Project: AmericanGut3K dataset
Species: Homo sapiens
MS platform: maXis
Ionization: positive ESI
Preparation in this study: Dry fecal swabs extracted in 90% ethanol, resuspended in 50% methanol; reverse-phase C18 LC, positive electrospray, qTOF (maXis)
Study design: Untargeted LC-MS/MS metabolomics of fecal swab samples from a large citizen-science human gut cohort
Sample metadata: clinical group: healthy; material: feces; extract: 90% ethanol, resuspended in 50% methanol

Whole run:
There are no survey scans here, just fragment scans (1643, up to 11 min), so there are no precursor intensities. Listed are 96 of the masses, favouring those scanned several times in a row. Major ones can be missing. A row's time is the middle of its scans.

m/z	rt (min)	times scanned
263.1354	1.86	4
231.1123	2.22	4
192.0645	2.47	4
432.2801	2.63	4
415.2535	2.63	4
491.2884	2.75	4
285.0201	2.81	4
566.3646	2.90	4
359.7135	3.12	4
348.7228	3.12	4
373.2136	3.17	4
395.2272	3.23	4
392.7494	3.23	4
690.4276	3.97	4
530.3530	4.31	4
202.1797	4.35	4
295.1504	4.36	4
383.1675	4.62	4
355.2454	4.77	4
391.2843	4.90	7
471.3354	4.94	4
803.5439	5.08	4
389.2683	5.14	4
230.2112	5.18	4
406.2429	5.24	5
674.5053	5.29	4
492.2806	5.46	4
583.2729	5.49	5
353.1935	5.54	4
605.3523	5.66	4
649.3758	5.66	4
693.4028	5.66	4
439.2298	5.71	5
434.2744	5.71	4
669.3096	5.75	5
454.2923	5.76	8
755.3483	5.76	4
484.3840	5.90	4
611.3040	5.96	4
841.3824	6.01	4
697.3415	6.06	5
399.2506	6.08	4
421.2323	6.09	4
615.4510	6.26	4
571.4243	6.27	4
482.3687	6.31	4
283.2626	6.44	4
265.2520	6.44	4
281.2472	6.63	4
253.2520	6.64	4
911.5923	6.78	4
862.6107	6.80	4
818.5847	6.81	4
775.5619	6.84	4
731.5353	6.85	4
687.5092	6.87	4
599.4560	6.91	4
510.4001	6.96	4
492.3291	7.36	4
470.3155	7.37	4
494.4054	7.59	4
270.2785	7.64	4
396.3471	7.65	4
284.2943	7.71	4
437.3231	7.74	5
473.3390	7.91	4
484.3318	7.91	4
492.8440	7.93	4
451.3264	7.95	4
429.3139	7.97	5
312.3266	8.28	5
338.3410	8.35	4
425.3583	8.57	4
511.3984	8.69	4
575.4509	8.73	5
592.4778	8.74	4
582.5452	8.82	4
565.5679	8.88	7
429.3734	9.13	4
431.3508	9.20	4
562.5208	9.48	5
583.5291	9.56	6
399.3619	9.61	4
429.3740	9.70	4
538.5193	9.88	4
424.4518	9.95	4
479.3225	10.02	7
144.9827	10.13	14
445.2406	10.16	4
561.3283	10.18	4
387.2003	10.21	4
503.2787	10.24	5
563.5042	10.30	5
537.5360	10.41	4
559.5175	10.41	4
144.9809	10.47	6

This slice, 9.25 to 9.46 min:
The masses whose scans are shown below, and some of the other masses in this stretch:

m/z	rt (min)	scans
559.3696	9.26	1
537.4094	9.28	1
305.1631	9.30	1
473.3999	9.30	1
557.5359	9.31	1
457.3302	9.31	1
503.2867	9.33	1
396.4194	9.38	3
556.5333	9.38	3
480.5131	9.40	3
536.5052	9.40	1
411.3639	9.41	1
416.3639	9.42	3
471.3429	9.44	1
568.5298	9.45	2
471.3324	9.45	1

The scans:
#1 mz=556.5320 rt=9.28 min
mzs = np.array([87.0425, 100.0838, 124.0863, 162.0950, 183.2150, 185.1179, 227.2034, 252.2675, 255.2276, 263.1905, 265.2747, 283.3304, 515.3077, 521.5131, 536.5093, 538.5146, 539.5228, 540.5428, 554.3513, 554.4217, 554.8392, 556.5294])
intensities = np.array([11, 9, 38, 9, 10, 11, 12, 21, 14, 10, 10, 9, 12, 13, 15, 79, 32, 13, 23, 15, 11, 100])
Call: Tentative composition C34H70NO4+.

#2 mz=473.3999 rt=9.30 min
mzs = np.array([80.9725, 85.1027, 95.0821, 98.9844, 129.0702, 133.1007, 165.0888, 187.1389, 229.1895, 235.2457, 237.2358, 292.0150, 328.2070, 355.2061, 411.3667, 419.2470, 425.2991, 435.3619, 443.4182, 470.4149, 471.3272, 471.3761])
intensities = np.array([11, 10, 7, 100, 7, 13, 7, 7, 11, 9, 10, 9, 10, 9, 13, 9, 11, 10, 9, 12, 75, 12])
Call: By mass alone: 133.1007 C10H13+, 129.0702 C10H9+. No confident formula. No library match.

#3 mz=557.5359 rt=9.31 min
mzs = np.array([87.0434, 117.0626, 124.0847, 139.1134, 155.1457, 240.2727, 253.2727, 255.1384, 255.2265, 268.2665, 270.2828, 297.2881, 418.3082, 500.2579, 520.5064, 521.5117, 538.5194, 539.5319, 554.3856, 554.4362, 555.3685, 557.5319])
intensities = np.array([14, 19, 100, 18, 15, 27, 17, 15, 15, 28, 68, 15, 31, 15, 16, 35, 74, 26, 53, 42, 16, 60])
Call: Mass differences fit 2 H2O to 521.5117. By mass alone: 87.0434 C4H7O2+. No confident formula. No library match.

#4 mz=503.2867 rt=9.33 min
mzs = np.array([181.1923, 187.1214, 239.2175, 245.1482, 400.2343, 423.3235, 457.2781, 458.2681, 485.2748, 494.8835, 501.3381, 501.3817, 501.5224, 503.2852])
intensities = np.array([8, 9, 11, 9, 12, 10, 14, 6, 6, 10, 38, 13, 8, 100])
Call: Mass differences fit H2O to 485.2748, CH2O2 to 457.2781. No confident formula. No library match.

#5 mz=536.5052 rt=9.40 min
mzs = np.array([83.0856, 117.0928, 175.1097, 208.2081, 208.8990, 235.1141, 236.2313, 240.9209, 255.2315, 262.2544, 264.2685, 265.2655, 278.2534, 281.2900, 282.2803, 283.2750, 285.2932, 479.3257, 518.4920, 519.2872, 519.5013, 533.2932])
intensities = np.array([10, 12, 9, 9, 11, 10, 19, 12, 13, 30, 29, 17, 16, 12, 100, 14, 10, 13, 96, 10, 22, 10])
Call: The ion is C34H66NO3+.

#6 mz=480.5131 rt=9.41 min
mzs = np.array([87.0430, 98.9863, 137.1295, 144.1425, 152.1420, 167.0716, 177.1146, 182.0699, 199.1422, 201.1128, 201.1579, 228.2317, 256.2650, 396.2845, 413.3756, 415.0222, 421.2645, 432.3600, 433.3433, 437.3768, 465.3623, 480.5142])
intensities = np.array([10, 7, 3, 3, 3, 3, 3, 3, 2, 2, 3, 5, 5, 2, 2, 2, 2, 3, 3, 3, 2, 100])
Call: Tentative composition C32H66NO+. A better scan would help confirm this.

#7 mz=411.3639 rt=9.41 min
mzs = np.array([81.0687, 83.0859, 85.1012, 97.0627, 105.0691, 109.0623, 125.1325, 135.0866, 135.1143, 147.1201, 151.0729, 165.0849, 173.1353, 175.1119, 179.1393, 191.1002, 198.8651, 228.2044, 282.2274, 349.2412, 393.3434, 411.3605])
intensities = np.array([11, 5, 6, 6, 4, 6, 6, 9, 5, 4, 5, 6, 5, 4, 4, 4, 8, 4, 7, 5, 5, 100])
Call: Tentative composition C29H47O+. A better scan would help confirm this.

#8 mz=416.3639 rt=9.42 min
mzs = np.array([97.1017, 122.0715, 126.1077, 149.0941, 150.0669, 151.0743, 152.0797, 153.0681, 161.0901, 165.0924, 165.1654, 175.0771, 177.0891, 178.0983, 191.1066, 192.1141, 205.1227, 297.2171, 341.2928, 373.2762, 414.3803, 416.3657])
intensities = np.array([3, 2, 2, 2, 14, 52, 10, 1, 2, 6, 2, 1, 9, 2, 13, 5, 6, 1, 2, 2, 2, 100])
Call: Ranked ion formulas (unconfirmed): C26H46N3O+, score 0.09. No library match.

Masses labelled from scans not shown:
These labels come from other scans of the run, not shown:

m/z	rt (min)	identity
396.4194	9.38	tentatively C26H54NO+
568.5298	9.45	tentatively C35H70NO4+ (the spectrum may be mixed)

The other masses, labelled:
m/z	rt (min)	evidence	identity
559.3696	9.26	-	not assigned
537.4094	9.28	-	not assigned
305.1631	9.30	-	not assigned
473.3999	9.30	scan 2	not assigned
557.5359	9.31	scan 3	not assigned
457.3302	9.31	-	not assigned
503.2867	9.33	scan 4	not assigned
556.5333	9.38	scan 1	tentatively C34H70NO4+
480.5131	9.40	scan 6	tentatively C32H66NO+
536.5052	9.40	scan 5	probably C34H66NO3+
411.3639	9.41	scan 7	tentatively C29H47O+
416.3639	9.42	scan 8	not assigned
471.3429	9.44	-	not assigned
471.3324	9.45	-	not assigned